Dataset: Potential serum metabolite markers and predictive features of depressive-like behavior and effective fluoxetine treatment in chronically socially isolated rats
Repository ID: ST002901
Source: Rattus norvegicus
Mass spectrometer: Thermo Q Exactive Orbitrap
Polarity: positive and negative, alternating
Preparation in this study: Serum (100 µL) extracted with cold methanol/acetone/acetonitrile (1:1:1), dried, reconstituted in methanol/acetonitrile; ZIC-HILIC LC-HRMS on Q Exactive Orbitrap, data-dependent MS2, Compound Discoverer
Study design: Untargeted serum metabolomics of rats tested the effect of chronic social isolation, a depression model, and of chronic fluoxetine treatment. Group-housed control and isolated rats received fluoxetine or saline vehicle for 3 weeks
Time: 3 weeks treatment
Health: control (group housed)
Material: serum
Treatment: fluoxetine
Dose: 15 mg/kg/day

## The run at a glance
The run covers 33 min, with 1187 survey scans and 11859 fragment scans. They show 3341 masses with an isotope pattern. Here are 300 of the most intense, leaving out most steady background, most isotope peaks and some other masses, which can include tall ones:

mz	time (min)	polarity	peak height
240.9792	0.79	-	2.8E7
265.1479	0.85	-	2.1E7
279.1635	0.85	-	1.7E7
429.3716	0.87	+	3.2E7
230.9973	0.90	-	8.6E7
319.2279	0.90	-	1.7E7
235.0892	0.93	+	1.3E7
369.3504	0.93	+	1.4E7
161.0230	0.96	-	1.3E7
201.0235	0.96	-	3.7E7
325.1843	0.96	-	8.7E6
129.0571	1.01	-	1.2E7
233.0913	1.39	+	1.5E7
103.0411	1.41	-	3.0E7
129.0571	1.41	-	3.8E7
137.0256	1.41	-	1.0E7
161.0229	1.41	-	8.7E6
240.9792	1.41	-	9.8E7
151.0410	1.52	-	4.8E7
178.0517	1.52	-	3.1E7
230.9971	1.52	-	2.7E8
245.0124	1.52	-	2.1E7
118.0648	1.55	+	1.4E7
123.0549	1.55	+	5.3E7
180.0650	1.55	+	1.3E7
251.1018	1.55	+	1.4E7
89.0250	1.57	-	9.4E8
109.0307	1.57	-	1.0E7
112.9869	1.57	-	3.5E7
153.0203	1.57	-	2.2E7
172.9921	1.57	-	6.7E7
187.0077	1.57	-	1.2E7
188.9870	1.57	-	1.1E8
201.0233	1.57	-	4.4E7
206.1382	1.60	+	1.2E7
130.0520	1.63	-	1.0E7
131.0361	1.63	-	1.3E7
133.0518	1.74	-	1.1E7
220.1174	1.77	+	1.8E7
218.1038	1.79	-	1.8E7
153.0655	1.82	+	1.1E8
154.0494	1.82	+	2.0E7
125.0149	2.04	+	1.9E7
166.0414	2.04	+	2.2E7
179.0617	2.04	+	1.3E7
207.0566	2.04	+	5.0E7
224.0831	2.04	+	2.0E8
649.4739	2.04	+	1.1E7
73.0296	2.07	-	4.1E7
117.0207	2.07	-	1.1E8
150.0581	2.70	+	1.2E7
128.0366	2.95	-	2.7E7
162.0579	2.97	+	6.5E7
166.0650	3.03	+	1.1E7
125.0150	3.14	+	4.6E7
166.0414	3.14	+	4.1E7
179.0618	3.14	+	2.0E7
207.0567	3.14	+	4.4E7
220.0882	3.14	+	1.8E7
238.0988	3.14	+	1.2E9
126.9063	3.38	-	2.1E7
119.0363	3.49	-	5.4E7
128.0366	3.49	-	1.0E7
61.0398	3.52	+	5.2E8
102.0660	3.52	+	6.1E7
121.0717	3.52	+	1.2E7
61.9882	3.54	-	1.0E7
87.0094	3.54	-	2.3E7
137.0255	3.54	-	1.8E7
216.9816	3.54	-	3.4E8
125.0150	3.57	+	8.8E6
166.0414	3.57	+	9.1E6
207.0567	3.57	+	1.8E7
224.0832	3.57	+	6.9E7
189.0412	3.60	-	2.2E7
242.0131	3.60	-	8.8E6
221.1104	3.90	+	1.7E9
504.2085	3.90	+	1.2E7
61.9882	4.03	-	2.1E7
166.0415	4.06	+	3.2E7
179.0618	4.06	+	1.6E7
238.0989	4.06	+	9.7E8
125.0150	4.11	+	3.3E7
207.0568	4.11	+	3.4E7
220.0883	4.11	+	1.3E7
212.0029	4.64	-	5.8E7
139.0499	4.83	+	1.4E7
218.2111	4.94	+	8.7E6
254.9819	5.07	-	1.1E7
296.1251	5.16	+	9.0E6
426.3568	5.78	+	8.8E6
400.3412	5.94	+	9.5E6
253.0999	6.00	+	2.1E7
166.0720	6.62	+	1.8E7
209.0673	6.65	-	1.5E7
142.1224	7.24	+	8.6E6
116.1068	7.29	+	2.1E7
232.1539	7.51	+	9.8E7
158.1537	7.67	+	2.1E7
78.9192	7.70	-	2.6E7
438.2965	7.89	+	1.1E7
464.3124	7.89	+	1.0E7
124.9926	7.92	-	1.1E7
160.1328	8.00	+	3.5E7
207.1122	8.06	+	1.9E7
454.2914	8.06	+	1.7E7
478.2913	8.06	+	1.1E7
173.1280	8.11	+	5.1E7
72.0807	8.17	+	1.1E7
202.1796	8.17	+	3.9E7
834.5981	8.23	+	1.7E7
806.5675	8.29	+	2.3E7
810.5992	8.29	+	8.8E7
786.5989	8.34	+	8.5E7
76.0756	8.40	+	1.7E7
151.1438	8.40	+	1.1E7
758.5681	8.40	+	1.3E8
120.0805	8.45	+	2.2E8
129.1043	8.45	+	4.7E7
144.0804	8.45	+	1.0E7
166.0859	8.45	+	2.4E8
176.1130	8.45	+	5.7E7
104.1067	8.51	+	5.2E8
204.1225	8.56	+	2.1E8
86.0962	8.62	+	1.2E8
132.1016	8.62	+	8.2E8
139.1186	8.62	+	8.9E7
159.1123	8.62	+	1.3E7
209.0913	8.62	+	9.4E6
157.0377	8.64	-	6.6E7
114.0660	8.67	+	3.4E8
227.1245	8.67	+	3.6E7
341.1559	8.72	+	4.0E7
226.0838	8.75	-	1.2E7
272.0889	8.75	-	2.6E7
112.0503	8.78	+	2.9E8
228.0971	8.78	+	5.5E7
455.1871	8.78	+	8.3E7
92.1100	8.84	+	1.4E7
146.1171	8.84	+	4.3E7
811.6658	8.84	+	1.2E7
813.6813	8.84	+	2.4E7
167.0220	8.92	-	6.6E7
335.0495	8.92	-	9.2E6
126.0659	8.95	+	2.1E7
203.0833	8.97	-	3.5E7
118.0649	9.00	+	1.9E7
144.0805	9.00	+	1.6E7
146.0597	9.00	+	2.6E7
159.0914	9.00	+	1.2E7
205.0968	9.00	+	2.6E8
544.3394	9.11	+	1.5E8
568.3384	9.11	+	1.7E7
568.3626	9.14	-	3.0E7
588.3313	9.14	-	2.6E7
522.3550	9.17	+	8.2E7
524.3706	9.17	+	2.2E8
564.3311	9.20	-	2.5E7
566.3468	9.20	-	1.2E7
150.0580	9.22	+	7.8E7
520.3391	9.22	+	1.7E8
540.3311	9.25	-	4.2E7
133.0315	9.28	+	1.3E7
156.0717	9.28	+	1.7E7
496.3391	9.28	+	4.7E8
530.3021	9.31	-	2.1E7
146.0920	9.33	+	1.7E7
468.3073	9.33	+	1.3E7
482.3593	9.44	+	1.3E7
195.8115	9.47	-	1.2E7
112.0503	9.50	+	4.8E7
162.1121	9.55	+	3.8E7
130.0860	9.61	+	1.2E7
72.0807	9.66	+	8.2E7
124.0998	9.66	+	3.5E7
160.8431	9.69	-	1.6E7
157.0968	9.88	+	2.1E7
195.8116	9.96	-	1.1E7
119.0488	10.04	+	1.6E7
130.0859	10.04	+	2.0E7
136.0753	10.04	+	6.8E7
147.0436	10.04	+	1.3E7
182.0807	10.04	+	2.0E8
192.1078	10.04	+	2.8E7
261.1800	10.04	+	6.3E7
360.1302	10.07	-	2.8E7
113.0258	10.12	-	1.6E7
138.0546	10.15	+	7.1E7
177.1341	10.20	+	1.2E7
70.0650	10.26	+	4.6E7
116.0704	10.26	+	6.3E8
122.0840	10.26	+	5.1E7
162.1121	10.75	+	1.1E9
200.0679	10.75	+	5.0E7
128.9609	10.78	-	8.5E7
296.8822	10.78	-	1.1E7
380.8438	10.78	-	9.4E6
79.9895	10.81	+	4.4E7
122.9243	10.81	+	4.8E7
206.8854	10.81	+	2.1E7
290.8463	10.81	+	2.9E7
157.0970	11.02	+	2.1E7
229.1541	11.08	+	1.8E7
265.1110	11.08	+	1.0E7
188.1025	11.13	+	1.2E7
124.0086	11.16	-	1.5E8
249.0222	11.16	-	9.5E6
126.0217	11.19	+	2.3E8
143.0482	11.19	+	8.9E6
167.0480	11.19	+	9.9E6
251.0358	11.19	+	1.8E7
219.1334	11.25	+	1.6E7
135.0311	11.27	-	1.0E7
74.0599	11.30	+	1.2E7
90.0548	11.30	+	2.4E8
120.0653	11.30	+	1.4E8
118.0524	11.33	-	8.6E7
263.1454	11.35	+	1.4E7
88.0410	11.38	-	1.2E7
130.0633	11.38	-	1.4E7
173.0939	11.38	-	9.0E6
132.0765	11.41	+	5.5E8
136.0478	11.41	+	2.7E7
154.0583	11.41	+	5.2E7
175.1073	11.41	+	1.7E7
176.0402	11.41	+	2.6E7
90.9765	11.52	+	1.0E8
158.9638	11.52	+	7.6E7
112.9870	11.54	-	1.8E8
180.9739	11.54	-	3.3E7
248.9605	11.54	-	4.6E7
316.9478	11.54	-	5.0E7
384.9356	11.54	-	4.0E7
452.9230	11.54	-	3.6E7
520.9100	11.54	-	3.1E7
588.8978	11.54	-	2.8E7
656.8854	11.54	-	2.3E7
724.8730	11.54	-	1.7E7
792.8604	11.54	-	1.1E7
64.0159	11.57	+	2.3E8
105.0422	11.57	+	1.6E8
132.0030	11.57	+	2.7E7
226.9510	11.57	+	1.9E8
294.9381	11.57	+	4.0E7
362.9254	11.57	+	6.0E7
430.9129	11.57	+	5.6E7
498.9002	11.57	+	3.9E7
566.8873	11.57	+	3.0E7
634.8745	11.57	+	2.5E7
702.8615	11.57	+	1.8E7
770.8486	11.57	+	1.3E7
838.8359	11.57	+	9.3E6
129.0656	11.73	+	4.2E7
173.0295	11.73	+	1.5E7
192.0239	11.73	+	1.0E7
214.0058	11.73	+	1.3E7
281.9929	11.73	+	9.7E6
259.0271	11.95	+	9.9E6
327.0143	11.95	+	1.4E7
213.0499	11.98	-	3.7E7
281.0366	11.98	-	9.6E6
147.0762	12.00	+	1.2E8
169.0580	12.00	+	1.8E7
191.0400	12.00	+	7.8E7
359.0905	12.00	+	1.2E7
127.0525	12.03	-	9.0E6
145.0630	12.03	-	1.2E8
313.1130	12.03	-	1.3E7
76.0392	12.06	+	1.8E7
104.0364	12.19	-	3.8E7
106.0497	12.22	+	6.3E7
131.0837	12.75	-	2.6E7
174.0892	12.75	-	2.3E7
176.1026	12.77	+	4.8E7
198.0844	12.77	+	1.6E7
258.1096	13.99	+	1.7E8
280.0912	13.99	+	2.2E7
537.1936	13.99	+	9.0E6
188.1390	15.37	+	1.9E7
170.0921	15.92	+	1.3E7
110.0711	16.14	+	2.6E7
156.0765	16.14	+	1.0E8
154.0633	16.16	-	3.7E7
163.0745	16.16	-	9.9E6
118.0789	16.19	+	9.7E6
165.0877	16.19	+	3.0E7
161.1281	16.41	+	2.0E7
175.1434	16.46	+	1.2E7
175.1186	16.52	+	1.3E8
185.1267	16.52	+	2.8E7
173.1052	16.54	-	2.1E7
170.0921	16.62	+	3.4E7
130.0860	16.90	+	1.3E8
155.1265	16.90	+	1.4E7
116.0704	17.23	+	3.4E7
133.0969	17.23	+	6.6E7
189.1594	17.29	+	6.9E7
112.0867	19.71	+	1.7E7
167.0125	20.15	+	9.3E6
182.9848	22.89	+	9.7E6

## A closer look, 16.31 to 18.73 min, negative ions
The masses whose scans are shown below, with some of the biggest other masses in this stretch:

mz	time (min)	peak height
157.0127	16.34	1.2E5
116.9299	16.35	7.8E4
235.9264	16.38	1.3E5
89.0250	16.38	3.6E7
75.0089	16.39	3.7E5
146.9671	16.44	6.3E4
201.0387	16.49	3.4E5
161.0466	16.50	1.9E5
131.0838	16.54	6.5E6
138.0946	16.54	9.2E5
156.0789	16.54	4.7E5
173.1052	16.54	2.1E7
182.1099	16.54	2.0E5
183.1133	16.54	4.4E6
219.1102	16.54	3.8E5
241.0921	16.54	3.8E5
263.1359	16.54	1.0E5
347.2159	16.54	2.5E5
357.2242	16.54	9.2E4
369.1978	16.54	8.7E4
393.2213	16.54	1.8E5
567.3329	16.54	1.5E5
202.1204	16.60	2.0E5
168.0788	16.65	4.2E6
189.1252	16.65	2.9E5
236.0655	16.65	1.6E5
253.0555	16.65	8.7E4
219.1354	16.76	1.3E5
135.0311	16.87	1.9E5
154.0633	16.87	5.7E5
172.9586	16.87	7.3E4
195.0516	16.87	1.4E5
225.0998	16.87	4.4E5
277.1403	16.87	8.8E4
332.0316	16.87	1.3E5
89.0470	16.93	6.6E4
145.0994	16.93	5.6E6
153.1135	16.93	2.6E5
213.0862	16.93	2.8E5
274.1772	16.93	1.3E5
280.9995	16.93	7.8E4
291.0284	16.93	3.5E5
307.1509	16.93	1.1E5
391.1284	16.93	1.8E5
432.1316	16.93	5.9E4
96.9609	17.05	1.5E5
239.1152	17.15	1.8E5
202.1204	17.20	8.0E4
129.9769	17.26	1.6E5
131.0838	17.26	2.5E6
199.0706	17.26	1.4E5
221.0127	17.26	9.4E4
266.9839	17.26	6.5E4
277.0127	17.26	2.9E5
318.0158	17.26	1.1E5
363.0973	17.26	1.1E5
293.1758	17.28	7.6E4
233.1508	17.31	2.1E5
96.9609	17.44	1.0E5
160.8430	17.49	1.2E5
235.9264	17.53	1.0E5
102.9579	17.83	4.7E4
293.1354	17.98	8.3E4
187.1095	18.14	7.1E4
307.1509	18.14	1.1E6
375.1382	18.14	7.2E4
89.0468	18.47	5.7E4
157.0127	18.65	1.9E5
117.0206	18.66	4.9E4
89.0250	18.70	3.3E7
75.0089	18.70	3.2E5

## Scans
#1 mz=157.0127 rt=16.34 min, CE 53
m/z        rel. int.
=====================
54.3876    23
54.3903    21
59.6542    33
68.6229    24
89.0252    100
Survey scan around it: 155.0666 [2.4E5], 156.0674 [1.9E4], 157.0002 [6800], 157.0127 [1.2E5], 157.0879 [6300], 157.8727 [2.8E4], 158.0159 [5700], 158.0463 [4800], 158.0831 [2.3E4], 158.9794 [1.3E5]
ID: Ion formula probably C5H2N4NaO-. Another ion of the same compound would help confirm this. Much of the strong signal is not assigned to this ion.

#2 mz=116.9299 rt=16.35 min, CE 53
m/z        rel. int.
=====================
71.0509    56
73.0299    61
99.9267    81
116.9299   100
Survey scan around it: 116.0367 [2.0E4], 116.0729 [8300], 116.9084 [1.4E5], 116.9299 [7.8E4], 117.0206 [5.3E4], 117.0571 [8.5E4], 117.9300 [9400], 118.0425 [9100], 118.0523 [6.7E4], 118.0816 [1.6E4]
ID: Likely inorganic or metal-containing ion. A better scan would help confirm this. Estimated probability 0.78. The spectrum may be mixed.

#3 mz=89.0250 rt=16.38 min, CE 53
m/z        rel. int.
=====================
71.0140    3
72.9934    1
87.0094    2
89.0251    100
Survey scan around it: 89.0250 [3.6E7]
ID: Ion C3H5O3-, likely [M-H]- of C3H6O3; structure open. Estimated probability 0.84.
Structure candidates for C3H6O3 [M-H]-, most likely first:
17% Lactic acid, CC(O)C(=O)O
8% 1,1-dihydroxypropan-2-one, CC(=O)C(O)O
6% Dihydroxyacetone, O=C(CO)CO
5% prop-2-ene-1,1,2-triol, C=C(O)C(O)O
4% 3,3-dihydroxypropanal, O=CCC(O)O
60% something else
Peak formulas, by exact mass:
71.0140: C3H3O2-
72.9934: C2HO3-
89.0251: precursor

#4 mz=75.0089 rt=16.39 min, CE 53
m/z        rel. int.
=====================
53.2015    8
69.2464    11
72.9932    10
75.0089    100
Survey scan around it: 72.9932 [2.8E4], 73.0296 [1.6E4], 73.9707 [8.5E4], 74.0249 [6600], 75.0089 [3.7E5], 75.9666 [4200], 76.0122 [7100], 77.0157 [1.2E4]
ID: Ion formula C2H3O3-; adduct and structure open. A better scan would help confirm this.

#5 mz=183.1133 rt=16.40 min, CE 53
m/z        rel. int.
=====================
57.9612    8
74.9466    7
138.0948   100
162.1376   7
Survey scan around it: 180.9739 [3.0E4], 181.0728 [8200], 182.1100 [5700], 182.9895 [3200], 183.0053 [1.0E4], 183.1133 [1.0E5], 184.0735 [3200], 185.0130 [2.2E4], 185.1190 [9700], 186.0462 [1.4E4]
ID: Ion C9H15N2O2-, likely [M-H]- of C9H16N2O2; structure open. Much of the strong signal is not assigned to this ion.

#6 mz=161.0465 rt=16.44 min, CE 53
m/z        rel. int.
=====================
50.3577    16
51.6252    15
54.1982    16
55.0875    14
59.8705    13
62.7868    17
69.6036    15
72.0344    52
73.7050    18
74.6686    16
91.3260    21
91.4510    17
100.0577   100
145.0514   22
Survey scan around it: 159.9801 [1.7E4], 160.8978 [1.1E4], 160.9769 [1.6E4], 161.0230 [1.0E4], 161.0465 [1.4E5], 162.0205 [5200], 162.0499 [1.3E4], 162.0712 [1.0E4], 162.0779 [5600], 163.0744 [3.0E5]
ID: Ion formula probably C7H5N4O-. Another ion of the same compound would help confirm this. Much of the strong signal is not assigned to this ion.

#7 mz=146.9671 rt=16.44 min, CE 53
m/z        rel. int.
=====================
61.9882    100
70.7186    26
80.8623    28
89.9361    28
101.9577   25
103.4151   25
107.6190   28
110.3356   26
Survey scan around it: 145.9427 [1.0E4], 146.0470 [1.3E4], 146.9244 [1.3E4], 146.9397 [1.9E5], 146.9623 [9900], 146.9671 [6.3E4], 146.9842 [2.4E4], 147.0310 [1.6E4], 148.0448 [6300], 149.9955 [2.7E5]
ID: Likely inorganic or metal-containing ion. A better scan would help confirm this. Estimated probability 0.78. The spectrum may be mixed.

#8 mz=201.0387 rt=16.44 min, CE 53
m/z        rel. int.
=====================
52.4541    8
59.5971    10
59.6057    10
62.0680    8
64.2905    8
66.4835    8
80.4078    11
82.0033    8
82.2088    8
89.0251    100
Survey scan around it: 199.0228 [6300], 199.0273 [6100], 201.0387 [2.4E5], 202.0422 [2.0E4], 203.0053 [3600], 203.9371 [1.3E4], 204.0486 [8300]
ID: Ion C7H6N4NaO2-, likely [M+Na-2H]- of C7H8N4O2; structure open. Another ion of the same compound would help confirm this. Estimated probability 0.71.

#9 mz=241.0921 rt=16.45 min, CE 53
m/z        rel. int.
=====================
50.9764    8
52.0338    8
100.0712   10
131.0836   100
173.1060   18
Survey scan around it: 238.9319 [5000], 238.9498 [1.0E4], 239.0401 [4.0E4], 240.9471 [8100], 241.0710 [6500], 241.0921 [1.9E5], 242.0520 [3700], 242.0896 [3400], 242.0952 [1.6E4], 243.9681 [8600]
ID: Ion formula probably C8H17O8-. Much of the strong signal is not assigned to this ion.

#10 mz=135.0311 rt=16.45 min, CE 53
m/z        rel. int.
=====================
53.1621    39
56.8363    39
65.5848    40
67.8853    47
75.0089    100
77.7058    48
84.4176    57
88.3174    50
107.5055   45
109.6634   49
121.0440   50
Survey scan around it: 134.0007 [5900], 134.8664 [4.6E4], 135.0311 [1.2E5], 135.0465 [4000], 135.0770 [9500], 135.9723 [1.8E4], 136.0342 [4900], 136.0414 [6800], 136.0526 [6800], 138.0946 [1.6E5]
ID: Ion formula probably C5H3N4O-. Much of the strong signal is not assigned to this ion.

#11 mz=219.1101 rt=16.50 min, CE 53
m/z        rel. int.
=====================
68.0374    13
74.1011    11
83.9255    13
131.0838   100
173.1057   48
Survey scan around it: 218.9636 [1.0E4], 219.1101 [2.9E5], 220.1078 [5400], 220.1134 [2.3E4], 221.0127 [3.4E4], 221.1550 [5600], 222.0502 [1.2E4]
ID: Ion formula probably C7H15N4O4-. A better scan would help confirm this. Estimated probability 0.80.
Peak formulas, by exact mass:
131.0838: C5H11N2O2-
173.1057: C6H13N4O2-

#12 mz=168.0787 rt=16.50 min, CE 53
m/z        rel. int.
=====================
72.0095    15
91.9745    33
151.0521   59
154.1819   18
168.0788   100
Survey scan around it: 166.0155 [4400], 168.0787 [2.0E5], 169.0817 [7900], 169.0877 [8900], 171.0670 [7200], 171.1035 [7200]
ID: Ion C7H10N3O2-, likely [M-H]- of C7H11N3O2; structure open. Estimated probability 0.90.
Structure candidates for C7H11N3O2 [M-H]-, most likely first:
24% 3-methylhistidine, Cn1cncc1CC(N)C(=O)O
23% 1-Methyl-L-histidine, Cn1cnc(CC(N)C(=O)O)c1
53% something else
Peak formulas, by exact mass:
72.0095: C2H2NO2-
151.0521: C7H7N2O2-
168.0788: precursor

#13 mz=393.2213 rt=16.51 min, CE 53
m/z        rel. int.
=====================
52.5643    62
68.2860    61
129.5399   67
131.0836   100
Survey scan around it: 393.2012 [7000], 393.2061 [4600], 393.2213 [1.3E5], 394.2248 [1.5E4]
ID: Ion formula probably C13H29N8O6-. Another ion of the same compound would help confirm this. Much of the strong signal is not assigned to this ion.

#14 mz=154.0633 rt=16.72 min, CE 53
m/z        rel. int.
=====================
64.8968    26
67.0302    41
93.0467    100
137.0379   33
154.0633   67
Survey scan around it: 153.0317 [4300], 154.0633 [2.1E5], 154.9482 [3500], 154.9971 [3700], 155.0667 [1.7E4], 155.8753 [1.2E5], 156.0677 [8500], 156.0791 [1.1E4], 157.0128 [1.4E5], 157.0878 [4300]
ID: Ion formula C6H8N3O2-; adduct and structure open. Estimated probability 0.92.
Peak formulas, by exact mass:
67.0302: C3H3N2-
93.0467: C5H5N2-
154.0633: precursor

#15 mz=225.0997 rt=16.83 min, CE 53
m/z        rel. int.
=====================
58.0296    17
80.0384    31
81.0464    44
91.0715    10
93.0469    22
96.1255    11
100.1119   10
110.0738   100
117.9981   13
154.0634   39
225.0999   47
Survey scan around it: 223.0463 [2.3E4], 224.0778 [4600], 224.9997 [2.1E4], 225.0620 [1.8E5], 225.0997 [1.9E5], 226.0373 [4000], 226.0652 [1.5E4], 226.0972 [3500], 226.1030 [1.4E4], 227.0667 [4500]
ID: [M-H]-, C9H14N4O3, NCCC(=O)NC(Cc1cnc[nH]1)C(=O)O, Carnosine [level 2].
Peak formulas, by exact mass:
58.0296: C2H4NO-
80.0384: C4H4N2-•
81.0464: C4H5N2- from *Cc1cnc[nH]1
93.0469: C5H5N2-
154.0634: C6H8N3O2- from *NC(Cc1cnc[nH]1)C(=O)O
225.0999: precursor

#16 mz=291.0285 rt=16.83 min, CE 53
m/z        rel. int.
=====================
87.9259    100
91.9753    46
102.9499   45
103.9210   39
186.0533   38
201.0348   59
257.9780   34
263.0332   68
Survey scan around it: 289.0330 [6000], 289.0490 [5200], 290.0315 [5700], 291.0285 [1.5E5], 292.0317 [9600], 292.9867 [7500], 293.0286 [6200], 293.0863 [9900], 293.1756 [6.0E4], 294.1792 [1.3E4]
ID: Likely inorganic or metal-containing ion. Estimated probability 0.65.

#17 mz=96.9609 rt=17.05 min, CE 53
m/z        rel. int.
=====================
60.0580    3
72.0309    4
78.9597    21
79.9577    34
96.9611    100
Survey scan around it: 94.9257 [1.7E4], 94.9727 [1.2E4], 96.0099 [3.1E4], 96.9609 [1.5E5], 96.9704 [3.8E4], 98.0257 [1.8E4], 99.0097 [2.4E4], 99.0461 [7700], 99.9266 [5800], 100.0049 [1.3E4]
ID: Likely inorganic or metal-containing ion. Estimated probability 0.65.

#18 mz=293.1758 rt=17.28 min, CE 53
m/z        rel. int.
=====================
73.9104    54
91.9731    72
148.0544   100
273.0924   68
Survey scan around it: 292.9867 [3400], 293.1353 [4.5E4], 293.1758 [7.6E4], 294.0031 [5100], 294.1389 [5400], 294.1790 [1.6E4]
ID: Ion formula probably C17H25O4-. A better scan would help confirm this. Much of the strong signal is not assigned to this ion.

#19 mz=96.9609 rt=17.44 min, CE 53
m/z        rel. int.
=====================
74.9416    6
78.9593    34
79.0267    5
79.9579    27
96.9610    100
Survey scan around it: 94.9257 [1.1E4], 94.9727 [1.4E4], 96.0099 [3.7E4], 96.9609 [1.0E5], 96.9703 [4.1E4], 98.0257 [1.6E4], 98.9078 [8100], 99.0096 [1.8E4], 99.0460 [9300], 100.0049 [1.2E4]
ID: Likely inorganic or metal-containing ion. Estimated probability 0.65.

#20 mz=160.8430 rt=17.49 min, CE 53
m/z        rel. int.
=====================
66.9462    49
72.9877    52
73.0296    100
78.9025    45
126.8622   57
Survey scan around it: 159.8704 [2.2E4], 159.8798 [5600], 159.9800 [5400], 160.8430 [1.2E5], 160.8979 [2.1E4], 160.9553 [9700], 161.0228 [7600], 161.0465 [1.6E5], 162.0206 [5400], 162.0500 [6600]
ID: Likely inorganic or metal-containing ion. Estimated probability 0.65. The spectrum may be mixed.

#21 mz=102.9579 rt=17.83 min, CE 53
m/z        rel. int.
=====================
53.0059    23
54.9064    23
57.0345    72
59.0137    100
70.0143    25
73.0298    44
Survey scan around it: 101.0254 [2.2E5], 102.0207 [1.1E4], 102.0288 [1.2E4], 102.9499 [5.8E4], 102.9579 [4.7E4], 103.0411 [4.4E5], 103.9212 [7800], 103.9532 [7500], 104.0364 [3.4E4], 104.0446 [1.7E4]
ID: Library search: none. Formula: undetermined. The spectrum may be mixed.

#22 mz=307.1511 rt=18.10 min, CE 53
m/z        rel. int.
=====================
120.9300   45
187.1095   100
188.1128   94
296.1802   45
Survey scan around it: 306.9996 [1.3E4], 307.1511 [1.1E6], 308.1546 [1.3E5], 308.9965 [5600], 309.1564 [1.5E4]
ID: Ion formula C12H23N2O7-; adduct and structure open. A better scan would help confirm this.

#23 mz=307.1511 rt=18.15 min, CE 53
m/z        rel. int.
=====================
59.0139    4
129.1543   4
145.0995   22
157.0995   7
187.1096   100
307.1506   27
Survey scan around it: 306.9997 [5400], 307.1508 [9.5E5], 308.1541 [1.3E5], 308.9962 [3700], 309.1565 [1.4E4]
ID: Ion C12H23N2O7-, likely [M-H]- of C12H24N2O7; structure open. Estimated probability 0.97.
Structure candidates for C12H24N2O7 [M-H]-, most likely first:
16% NC(CCCCNC1OC(CO)C(O)C(O)C1O)C(=O)O
12% fructosyl-lysine, NC(CCCCNCC(=O)C(O)C(O)C(O)CO)C(=O)O
7% NC(CCCCNC(C=O)C(O)C(O)C(O)CO)C(=O)O
65% something else
Peak formulas, by exact mass:
59.0139: C2H3O2-
145.0995: C6H13N2O2-
157.0995: C7H13N2O2-
187.1096: C8H15N2O3-
307.1506: precursor

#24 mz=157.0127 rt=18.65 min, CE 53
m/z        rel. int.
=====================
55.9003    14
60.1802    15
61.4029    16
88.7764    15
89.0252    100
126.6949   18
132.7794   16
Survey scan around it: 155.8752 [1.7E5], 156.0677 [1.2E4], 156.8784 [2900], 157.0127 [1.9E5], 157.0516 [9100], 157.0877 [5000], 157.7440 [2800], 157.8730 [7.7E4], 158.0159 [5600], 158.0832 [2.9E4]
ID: Ion formula probably C5H2N4NaO-. Another ion of the same compound would help confirm this. Much of the strong signal is not assigned to this ion.

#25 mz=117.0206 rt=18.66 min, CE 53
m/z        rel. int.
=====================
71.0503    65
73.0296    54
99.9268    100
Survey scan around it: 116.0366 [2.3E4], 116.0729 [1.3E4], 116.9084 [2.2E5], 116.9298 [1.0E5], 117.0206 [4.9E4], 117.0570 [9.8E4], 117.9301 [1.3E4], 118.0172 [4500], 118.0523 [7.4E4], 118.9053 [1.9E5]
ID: Ion formula probably C5HN4-. Another ion of the same compound would help confirm this. The spectrum may be mixed.

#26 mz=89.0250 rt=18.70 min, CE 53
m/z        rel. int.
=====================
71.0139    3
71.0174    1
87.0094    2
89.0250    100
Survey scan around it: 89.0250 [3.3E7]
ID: Ion C3H5O3-, likely [M-H]- of C3H6O3; structure open. Estimated probability 0.89.
Structure candidates for C3H6O3 [M-H]-, most likely first:
7% Lactic acid, CC(O)C(=O)O
7% Dihydroxyacetone, O=C(CO)CO
7% 1,1-dihydroxypropan-2-one, CC(=O)C(O)O
6% prop-2-ene-1,1,2-triol, C=C(O)C(O)O
6% Glyceraldehyde, O=CC(O)CO
67% something else
Peak formulas, by exact mass:
71.0139: C3H3O2-
89.0250: precursor

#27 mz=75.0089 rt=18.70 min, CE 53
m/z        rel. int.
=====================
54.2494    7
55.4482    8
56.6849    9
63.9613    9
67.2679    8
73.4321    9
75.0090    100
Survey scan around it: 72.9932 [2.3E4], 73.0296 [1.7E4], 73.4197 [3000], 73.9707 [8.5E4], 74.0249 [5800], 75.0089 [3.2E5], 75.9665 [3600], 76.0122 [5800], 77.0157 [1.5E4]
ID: Ion formula C2H3O3-; adduct and structure open. A better scan would help confirm this.

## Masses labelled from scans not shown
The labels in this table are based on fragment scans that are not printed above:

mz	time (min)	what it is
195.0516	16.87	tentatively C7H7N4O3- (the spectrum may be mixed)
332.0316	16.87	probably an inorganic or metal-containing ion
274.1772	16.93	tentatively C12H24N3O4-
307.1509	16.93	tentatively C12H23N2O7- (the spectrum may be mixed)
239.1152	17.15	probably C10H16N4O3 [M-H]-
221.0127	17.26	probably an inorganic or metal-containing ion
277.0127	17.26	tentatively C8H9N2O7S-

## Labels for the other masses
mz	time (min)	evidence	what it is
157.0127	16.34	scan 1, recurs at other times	tentatively C5H2N4NaO- (the spectrum may be mixed) (perhaps background, or a peak's tail)
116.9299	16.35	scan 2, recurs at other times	probably an inorganic or metal-containing ion (perhaps background, or a peak's tail)
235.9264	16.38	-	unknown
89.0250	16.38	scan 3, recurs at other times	probably C3H6O3 [M-H]- (perhaps background, or a peak's tail)
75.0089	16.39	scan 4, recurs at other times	probably C2H3O3- (perhaps background, or a peak's tail)
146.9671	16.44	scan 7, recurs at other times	probably an inorganic or metal-containing ion (perhaps background, or a peak's tail)
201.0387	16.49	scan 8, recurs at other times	probably C7H8N4O2 [M+Na-2H]- (perhaps background, or a peak's tail)
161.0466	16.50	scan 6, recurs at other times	tentatively C7H5N4O- (the spectrum may be mixed) (perhaps background, or a peak's tail)
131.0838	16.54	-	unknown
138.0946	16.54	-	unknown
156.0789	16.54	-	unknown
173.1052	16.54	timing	probably [M-H]- of the molecule that gives 219.1102 (tentatively C6H14N4O2)
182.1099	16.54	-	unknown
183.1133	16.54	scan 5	probably C9H16N2O2 [M-H]- (the spectrum may be mixed)
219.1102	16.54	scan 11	tentatively C7H15N4O4-, which with 173.1052, 347.2159 and 369.1978 fits [M+HCOO]- of C6H14N4O2
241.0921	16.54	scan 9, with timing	tentatively C8H17O8- (the spectrum may be mixed), though it may just be [M-H+HCOONa]- of the molecule that gives 219.1102 (tentatively C6H14N4O2)
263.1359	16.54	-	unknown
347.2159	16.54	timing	probably [2M-H]- of the molecule that gives 219.1102 (tentatively C6H14N4O2)
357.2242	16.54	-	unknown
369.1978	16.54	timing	probably [2M+Na-2H]- of the molecule that gives 219.1102 (tentatively C6H14N4O2)
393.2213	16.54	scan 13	tentatively C13H29N8O6- (the spectrum may be mixed)
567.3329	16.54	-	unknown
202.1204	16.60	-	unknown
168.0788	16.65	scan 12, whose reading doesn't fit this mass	unknown
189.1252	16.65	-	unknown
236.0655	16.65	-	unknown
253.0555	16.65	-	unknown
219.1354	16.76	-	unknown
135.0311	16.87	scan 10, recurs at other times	tentatively C5H3N4O- (the spectrum may be mixed) (perhaps background, or a peak's tail)
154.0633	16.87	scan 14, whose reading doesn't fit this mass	unknown
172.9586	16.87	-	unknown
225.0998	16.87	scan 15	putatively Carnosine, C9H14N4O3 [M-H]-
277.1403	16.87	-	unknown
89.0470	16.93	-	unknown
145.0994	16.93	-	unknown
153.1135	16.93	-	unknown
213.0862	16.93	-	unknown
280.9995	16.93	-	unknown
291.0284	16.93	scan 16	probably an inorganic or metal-containing ion
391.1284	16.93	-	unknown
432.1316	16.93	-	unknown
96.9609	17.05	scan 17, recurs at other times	probably an inorganic or metal-containing ion (perhaps background, or a peak's tail)
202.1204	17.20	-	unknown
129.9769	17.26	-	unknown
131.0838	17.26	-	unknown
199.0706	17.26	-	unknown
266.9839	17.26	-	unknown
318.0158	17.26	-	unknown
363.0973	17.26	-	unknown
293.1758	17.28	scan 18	tentatively C17H25O4- (the spectrum may be mixed)
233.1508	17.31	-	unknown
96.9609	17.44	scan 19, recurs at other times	probably an inorganic or metal-containing ion (perhaps background, or a peak's tail)
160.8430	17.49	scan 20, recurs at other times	probably an inorganic or metal-containing ion (perhaps background, or a peak's tail)
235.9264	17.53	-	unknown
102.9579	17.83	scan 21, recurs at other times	unknown (perhaps background, or a peak's tail)
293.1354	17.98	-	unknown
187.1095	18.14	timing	probably an in-source fragment of the molecule that gives 307.1509 (C12H24N2O7)
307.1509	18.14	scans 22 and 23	probably C12H24N2O7 [M-H]-
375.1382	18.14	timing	probably [M-H+HCOONa]- of the molecule that gives 307.1509 (C12H24N2O7)
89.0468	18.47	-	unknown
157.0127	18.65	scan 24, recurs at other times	tentatively C5H2N4NaO- (the spectrum may be mixed) (perhaps background, or a peak's tail)
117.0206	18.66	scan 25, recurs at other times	tentatively C5HN4- (the spectrum may be mixed) (perhaps background, or a peak's tail)
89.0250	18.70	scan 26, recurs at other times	probably C3H6O3 [M-H]- (perhaps background, or a peak's tail)
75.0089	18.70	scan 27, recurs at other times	probably C2H3O3- (perhaps background, or a peak's tail)

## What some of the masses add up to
- At 16.54 min, 4 masses probably come from one molecule, C6H14N4O2: 219.1102 [M+HCOO]-, 173.1052 [M-H]-, 347.2159 [2M-H]- and 369.1978 [2M+Na-2H]-.
- At 18.14 min, 3 masses probably come from one molecule, C12H24N2O7: 307.1509 [M-H]-, 375.1382 [M-H+HCOONa]- and 187.1095 fragment.